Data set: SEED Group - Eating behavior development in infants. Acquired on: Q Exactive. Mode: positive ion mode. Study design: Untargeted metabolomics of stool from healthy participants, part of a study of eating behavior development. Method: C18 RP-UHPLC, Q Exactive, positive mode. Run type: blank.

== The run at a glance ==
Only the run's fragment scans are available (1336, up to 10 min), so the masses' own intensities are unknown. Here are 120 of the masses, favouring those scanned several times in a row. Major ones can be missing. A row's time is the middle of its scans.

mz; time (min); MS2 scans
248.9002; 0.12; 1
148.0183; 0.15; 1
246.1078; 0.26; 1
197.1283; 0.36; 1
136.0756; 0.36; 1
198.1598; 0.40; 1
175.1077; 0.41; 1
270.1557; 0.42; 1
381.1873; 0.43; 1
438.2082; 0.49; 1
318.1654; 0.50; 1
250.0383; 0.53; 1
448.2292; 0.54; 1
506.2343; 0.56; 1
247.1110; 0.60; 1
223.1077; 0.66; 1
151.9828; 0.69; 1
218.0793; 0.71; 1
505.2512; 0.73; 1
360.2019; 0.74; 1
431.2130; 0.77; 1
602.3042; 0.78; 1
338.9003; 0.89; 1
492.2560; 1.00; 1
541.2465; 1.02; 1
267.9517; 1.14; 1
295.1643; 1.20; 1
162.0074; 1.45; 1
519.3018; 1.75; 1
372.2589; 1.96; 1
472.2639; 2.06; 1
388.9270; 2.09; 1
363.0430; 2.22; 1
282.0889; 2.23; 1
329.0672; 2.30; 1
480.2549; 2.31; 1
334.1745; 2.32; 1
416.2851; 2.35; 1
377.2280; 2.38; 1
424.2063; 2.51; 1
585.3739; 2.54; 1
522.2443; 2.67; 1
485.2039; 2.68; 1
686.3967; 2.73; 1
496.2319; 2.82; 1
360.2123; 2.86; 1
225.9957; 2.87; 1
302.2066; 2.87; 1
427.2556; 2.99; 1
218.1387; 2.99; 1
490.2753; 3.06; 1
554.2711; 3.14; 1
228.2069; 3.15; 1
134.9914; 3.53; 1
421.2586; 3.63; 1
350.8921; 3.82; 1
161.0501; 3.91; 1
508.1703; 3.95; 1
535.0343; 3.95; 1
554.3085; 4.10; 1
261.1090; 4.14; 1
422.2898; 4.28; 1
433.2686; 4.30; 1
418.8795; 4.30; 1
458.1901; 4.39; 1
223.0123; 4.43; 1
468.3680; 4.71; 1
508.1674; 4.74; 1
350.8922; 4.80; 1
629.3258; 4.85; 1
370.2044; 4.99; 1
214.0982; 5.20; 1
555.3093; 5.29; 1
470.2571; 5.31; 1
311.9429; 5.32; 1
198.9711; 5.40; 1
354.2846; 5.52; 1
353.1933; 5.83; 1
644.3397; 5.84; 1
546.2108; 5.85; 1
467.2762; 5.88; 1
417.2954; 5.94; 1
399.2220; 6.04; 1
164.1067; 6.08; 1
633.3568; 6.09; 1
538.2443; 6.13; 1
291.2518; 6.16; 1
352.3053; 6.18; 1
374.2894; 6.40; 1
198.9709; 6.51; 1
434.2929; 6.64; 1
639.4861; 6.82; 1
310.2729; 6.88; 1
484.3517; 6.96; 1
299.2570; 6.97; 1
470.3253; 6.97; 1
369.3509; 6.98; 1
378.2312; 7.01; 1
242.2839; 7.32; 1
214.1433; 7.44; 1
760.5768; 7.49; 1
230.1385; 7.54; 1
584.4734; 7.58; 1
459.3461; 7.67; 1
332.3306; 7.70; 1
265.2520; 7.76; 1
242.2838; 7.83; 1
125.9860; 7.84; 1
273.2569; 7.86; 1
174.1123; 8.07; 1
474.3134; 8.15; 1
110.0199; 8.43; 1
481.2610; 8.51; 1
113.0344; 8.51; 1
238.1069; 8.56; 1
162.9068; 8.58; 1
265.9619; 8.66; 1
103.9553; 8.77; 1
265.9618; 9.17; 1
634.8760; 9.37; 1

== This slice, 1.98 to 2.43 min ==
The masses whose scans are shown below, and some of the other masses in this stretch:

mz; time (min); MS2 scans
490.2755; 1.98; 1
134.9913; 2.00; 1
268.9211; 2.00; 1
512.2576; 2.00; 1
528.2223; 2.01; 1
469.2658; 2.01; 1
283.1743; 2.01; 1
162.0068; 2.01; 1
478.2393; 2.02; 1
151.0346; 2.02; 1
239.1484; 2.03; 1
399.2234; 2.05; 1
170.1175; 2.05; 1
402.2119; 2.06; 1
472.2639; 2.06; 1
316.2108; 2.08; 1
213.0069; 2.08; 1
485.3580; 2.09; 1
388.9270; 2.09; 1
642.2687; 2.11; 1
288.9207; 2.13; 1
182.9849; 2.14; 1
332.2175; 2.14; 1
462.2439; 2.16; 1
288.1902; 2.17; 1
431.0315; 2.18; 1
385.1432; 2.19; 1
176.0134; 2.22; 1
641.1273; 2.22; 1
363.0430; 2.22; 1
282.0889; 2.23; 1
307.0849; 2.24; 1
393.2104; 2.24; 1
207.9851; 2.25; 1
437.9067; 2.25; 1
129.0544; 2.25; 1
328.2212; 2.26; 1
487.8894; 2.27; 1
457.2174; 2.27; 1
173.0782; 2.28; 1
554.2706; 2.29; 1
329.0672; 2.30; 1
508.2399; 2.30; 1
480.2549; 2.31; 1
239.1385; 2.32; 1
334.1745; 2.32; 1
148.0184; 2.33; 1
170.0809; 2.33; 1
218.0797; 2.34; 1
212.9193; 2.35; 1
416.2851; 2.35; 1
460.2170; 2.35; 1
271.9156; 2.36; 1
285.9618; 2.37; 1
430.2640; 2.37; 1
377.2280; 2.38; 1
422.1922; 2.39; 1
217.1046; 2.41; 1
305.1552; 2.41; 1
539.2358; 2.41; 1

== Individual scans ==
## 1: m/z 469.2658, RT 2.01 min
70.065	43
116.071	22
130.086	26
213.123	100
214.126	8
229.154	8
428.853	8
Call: C22H37N4O7+; most likely C22H36N4O7 as [M+H]+. No structure assigned.
Fragment ions:
  70.065 C4H8N+
  116.071 C5H10NO2+
  130.086 C6H12NO2+
  213.123 C10H17N2O3+
  229.154 C11H21N2O3+

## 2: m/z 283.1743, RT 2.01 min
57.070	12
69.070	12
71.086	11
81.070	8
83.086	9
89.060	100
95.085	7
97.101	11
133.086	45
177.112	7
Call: Likely Hexaethylene glycol, OCCOCCOCCOCCOCCOCCO or a close isomer (C12H26O7, [M+H]+).
Ranked candidates for C12H26O7 [M+H]+:
  Hexaethylene glycol, OCCOCCOCCOCCOCCOCCO: 0.49
  something else: 0.51
Fragment ions:
  57.070 C4H9+
  69.070 C5H9+
  71.086 C5H11+
  81.070 C6H9+
  83.086 C6H11+
  89.060 C4H9O2+
  95.085 C7H11+
  97.101 C7H13+
  133.086 C6H13O3+
  177.112 C8H17O4+

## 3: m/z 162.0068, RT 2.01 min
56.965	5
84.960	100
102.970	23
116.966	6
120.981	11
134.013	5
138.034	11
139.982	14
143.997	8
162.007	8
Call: Likely metal adduct ion.

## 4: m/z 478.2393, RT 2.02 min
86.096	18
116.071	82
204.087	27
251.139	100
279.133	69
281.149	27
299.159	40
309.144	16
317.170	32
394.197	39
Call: C20H36N3O10+; most likely C20H35N3O10 as [M+H]+. No structure assigned.
Ranked candidates for C20H35N3O10 [M+H]+:
  CC(C)CC(NC(=O)C(CO)NCC(=O)C(O)C(O)C(O)CO)C(=O)N1CCCC1C(=O)O (in silico): 0.07
  CCC(C)C(NC(=O)C(CO)NCC(=O)C(O)C(O)C(O)CO)C(=O)N1CCCC1C(=O)O (in silico): 0.03
  something else: 0.90
Fragment ions:
  86.096 C5H12N+
  116.071 C5H10NO2+
  204.087 C8H14NO5+
  251.139 C13H19N2O3+
  281.149 C14H21N2O4+
  299.159 C14H23N2O5+
  317.170 C14H25N2O6+
  394.197 C19H28N3O6+

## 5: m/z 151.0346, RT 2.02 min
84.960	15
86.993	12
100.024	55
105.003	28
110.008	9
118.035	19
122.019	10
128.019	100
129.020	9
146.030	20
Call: Likely magnesium adduct ion: MgC5H7N2O2+. This scan alone may not settle the call.

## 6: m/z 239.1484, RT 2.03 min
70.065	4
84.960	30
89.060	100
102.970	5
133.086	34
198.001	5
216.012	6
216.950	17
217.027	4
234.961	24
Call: [M+H]+ of C10H22O6, probably pentaethylene glycol, OCCOCCOCCOCCOCCO. Likely class: Organooxygen compounds.
Ranked candidates for C10H22O6 [M+H]+:
  pentaethylene glycol, OCCOCCOCCOCCOCCO: 0.85
  something else: 0.15
Fragment ions:
  89.060 C4H9O2+ from *CCOCCO
  133.086 C6H13O3+ from *CCOCCOCCO

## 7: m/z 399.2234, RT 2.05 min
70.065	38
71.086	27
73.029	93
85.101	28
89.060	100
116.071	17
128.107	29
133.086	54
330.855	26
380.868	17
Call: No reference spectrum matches. Formula candidates: C18H31N4O6+, score 0.10. Small ions: 116.071 C5H10NO2+, 89.060 C4H9O2+, 85.101 C6H13+, 73.029 C3H5O2+, 71.086 C5H11+, 70.065 C4H8N+. Commonly read as 89.060 (polyethylene glycol unit), 70.065 (proline immonium), though other structures fit.

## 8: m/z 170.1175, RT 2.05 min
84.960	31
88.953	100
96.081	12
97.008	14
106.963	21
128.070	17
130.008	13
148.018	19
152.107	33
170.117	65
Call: Ion formula probably C9H16NO2+. Much of the strong signal is not assigned to this ion.

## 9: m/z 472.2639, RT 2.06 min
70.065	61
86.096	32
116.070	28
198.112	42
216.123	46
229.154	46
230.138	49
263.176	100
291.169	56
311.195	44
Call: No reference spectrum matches. Formula candidates: C22H38N3O8+, score 0.18. Small ions: 116.070 C5H10NO2+, 86.096 C5H12N+, 70.065 C4H8N+. Commonly read as 86.096 (leucine or isoleucine immonium), 70.065 (proline immonium), though other structures fit.

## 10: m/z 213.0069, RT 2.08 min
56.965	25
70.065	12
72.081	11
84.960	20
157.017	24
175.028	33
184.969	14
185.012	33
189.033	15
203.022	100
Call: Likely calcium adduct ion: CaC8H8NO2Na+.

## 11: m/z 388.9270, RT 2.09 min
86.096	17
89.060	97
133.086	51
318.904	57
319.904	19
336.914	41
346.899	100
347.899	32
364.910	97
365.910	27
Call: Likely inorganic or metal-containing ion.

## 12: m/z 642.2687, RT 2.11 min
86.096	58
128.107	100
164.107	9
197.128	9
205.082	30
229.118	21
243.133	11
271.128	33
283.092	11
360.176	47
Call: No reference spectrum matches. No confident formula. Small ions: 164.107 C10H14NO+, 86.096 C5H12N+. Commonly read as 86.096 (leucine or isoleucine immonium), though other structures fit.

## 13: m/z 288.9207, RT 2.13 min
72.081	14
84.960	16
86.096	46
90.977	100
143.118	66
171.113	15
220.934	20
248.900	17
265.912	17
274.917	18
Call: Likely inorganic or metal-containing ion. This scan alone may not settle the call.

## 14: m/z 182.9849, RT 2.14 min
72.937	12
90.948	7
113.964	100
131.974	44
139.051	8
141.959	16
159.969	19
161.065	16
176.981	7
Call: Likely inorganic or metal-containing ion.

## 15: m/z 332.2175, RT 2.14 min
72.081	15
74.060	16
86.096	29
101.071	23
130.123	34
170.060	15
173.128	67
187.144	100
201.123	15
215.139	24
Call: C15H30N3O5+; most likely C15H29N3O5 as [M+H]+. No structure assigned.
Ranked candidates for C15H29N3O5 [M+H]+:
  Thr-Val-Leu, CC(C)CC(NC(=O)C(NC(=O)C(N)C(C)O)C(C)C)C(=O)O: 0.20
  Thr-Val-Ile, CCC(C)C(NC(=O)C(NC(=O)C(N)C(C)O)C(C)C)C(=O)O: 0.14
  something else: 0.66
Fragment ions:
  72.081 C4H10N+
  74.060 C3H8NO+
  86.096 C5H12N+
  101.071 C4H9N2O+
  130.123 C7H16NO+
  170.060 C11H8NO+
  173.128 C8H17N2O2+
  187.144 C9H19N2O2+
  201.123 C9H17N2O3+
  215.139 C10H19N2O3+

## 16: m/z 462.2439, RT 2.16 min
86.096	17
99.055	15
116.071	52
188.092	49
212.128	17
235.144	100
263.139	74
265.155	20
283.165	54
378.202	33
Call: C20H36N3O9+; most likely C20H35N3O9 as [M+H]+. No structure assigned.
Ranked candidates for C20H35N3O9 [M+H]+:
  CC(C)CC(NC(=O)C(C)NCC(=O)C(O)C(O)C(O)CO)C(=O)N1CCCC1C(=O)O (in silico): 0.07
  CCC(C)C(NC(=O)C(C)NCC(=O)C(O)C(O)C(O)CO)C(=O)N1CCCC1C(=O)O (in silico): 0.05
  something else: 0.88
Fragment ions:
  86.096 C5H12N+
  99.055 C4H7N2O+
  116.071 C5H10NO2+
  188.092 C8H14NO4+
  212.128 C11H18NO3+
  235.144 C13H19N2O2+
  265.155 C14H21N2O3+
  283.165 C14H23N2O4+
  378.202 C19H28N3O5+

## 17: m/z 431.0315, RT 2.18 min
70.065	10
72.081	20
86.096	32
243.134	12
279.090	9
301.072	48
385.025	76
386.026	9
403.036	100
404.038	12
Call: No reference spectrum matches. Formula candidates: C14H15N4O8S2+, score 0.26. Neutral losses: CO to 403.036, CH2O2 to 385.025. Small ions: 86.096 C5H12N+, 72.081 C4H10N+, 70.065 C4H8N+. Commonly read as 86.096 (leucine or isoleucine immonium), though other structures fit.

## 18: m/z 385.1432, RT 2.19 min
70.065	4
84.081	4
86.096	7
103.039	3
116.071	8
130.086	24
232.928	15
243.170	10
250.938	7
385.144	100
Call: Ion formula probably C17H25N2O6S+.
Ranked candidates for C17H24N2O6S [M+H]+:
  CCN(CC)S(=O)(=O)c1ccc(O)c(C(=O)OCC(=O)N2CCCC2)c1: 0.38
  something else: 0.62
Fragment ions:
  70.065 C4H8N+
  84.081 C5H10N+
  86.096 C5H12N+
  103.039 C4H7O3+
  116.071 C5H10NO2+
  130.086 C6H12NO2+
  385.144 C17H25N2O6S+ (precursor)

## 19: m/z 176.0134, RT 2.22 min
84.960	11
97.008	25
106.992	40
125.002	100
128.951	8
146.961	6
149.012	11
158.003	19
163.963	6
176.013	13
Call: Likely calcium adduct ion: CaC6H6N3O+.

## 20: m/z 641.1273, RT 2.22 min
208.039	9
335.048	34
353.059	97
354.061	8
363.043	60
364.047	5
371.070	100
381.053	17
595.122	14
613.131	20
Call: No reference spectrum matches. No confident formula. Neutral losses: CO to 613.131, CH2O2 to 595.122.

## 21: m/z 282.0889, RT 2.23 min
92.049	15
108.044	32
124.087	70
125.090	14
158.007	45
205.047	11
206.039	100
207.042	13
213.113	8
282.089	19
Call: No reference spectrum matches. No confident formula. Small ions: 124.087 C6H10N3+, 92.049 C6H6N+.

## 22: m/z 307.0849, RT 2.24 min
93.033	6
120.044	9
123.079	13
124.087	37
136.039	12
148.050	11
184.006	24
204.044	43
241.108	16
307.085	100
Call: [M+H]+ of C13H14N4O3S, probably Cc1cc(C)nc(NS(=O)(=O)c2ccc(NC=O)cc2)n1.
Ranked candidates for C13H14N4O3S [M+H]+:
  Cc1cc(C)nc(NS(=O)(=O)c2ccc(NC=O)cc2)n1: 0.73
  something else: 0.27
Fragment ions:
  93.033 C6H5O+
  120.044 C7H6NO+ from *c1ccc(NC=O)cc1
  123.079 C6H9N3+•
  124.087 C6H10N3+ from *Nc1nc(C)cc(C)n1
  136.039 C7H6NO2+
  148.050 C7H6N3O+
  184.006 C7H6NO3S+ from *S(=O)(=O)c1ccc(NC=O)cc1
  204.044 C6H10N3O3S+
  241.108 C13H13N4O+
  307.085 C13H15N4O3S+ (precursor)

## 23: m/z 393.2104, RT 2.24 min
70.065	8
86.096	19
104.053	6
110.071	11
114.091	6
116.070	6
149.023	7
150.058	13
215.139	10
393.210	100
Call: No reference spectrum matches. No confident formula. Small ions: 116.070 C5H10NO2+, 110.071 C5H8N3+, 86.096 C5H12N+, 70.065 C4H8N+. Commonly read as 110.071 (histidine immonium), 86.096 (leucine or isoleucine immonium), 70.065 (proline immonium), though other structures fit.

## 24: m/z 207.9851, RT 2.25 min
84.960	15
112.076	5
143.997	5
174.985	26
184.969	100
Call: Likely inorganic or metal-containing ion.

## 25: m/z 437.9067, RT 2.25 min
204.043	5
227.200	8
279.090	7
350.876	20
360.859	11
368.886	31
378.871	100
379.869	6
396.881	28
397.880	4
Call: Likely inorganic or metal-containing ion.

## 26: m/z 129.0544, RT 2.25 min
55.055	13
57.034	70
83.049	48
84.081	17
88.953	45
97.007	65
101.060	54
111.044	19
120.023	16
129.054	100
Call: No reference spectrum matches. No confident formula. Neutral losses: H2O to 111.044, CO to 101.060, CH2O2 to 83.049, C2H2O3 to 55.055. Small ions: 83.049 C5H7O+, 57.034 C3H5O+, 55.055 C4H7+.

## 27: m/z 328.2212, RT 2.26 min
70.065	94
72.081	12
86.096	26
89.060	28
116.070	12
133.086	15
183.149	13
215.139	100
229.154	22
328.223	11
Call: C16H30N3O4+; most likely C16H29N3O4 as [M+H]+. No structure assigned.
Ranked candidates for C16H29N3O4 [M+H]+:
  Ile-Pro-Val, CCC(C)C(N)C(=O)N1CCCC1C(=O)NC(C(=O)O)C(C)C: 0.28
  Leu-Pro-Val, CC(C)CC(N)C(=O)N1CCCC1C(=O)NC(C(=O)O)C(C)C: 0.10
  CCC(C)C(NC(=O)C1CCCN1C(=O)C(N)C(C)C)C(=O)O: 0.03
  something else: 0.59
Fragment ions:
  70.065 C4H8N+
  72.081 C4H10N+
  86.096 C5H12N+
  116.070 C5H10NO2+
  183.149 C10H19N2O+
  215.139 C10H19N2O3+
  229.154 C11H21N2O3+
  328.223 C16H30N3O4+ (precursor)

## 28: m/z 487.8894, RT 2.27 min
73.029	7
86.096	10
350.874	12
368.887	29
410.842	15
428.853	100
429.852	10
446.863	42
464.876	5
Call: Likely inorganic or metal-containing ion.

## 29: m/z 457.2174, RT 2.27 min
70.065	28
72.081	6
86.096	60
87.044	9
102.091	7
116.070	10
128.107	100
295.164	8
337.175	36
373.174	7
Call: C21H33N2O9+; most likely C21H32N2O9 as [M+H]+. No structure assigned. This scan alone may not settle the call.
Fragment ions:
  70.065 C4H8N+
  72.081 C4H10N+
  86.096 C5H12N+
  87.044 C4H7O2+
  102.091 C5H12NO+
  116.070 C5H10NO2+
  128.107 C7H14NO+
  295.164 C15H23N2O4+
  337.175 C17H25N2O5+
  373.174 C20H25N2O5+

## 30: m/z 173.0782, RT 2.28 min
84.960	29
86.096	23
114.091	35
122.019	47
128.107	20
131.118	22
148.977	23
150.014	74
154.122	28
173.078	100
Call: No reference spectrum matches. No confident formula.

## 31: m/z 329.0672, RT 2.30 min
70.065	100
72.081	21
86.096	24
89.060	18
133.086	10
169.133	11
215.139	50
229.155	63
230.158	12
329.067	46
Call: Appears at about the same time as scan 22, and the two masses fit one molecule, C13H14N4O3S, as [M+H]+ there and [M+Na]+ here. So this ion is probably C13H14N4NaO3S+.

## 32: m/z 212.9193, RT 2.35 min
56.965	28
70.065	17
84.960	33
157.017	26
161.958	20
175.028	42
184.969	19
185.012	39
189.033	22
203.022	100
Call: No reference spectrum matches. No confident formula.

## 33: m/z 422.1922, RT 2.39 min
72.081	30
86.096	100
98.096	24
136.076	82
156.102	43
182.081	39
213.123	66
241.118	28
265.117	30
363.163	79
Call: Ion formula probably C20H28N3O7+.
Fragment ions:
  72.081 C4H10N+
  86.096 C5H12N+
  98.096 C6H12N+
  136.076 C8H10NO+
  156.102 C8H14NO2+
  182.081 C9H12NO3+
  213.123 C10H17N2O3+
  241.118 C11H17N2O4+
  265.117 C13H17N2O4+

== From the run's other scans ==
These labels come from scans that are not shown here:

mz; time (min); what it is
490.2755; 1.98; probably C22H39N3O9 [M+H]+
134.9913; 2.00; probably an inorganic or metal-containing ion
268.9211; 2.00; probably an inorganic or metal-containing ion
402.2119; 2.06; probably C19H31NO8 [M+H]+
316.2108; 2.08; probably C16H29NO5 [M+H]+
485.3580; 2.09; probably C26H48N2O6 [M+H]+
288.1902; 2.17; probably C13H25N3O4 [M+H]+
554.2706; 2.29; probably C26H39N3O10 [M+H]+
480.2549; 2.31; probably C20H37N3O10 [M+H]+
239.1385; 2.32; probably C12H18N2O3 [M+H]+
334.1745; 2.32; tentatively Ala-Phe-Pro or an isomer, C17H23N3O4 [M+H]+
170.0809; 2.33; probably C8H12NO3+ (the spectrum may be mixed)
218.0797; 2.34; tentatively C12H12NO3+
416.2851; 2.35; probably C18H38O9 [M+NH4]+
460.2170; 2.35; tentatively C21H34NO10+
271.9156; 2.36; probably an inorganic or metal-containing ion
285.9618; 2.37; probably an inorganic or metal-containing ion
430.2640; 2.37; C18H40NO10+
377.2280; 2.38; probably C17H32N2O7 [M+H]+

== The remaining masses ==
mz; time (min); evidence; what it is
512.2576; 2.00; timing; probably [M+Na]+ of the molecule that gives 490.2755 (C22H39N3O9)
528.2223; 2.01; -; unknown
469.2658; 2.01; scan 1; probably C22H36N4O7 [M+H]+
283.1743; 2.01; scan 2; likely Hexaethylene glycol or an isomer, C12H26O7 [M+H]+, usually a lab contaminant
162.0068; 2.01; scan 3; probably a metal adduct ion
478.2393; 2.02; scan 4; probably C20H35N3O10 [M+H]+
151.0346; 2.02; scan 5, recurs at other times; probably a magnesium adduct ion (perhaps background, or a peak's tail)
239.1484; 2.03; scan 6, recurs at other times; likely pentaethylene glycol, C10H22O6 [M+H]+, usually a lab contaminant (perhaps background, or a peak's tail)
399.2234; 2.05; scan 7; unknown
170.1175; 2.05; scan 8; tentatively C9H16NO2+ (the spectrum may be mixed)
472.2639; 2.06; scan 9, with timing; probably [M+H-H2O]+ of the molecule that gives 490.2755 (C22H39N3O9)
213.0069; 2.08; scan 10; probably a calcium adduct ion
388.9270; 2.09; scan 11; probably an inorganic or metal-containing ion
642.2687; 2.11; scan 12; unknown
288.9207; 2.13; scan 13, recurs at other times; probably an inorganic or metal-containing ion (perhaps background, or a peak's tail)
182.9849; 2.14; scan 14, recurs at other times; probably an inorganic or metal-containing ion (perhaps background, or a peak's tail)
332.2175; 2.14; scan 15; probably C15H29N3O5 [M+H]+
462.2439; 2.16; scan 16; probably C20H35N3O9 [M+H]+
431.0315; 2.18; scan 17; unknown
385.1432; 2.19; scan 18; tentatively C17H25N2O6S+
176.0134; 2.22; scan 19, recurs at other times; probably a calcium adduct ion (perhaps background, or a peak's tail)
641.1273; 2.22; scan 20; unknown
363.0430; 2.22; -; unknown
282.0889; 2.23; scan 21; unknown
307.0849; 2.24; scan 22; likely Cc1cc(C)nc(NS(=O)(=O)c2ccc(NC=O)cc2)n1, C13H14N4O3S [M+H]+
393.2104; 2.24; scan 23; unknown
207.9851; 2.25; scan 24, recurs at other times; probably an inorganic or metal-containing ion (perhaps background, or a peak's tail)
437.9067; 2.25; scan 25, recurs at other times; probably an inorganic or metal-containing ion (perhaps background, or a peak's tail)
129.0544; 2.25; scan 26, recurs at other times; unknown (perhaps background, or a peak's tail)
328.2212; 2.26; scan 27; probably C16H29N3O4 [M+H]+
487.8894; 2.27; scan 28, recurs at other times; probably an inorganic or metal-containing ion (perhaps background, or a peak's tail)
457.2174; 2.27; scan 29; probably C21H32N2O9 [M+H]+
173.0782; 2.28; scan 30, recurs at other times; unknown (perhaps background, or a peak's tail)
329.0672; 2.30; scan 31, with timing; probably [M+Na]+ of the molecule that gives 307.0849 (likely Cc1cc(C)nc(NS(=O)(=O)c2ccc(NC=O)cc2)n1)
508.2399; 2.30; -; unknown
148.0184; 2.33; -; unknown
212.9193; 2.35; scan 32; unknown
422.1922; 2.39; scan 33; tentatively C20H28N3O7+
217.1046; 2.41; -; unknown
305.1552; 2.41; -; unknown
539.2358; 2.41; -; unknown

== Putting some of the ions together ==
- At 1.98 min, 3 masses probably come from one molecule, C22H39N3O9: 490.2755 [M+H]+, 512.2576 [M+Na]+ and 472.2639 [M+H-H2O]+.
- At 2.24 min, 2 masses probably come from one molecule, likely Cc1cc(C)nc(NS(=O)(=O)c2ccc(NC=O)cc2)n1 (C13H14N4O3S): 307.0849 [M+H]+ and 329.0672 [M+Na]+.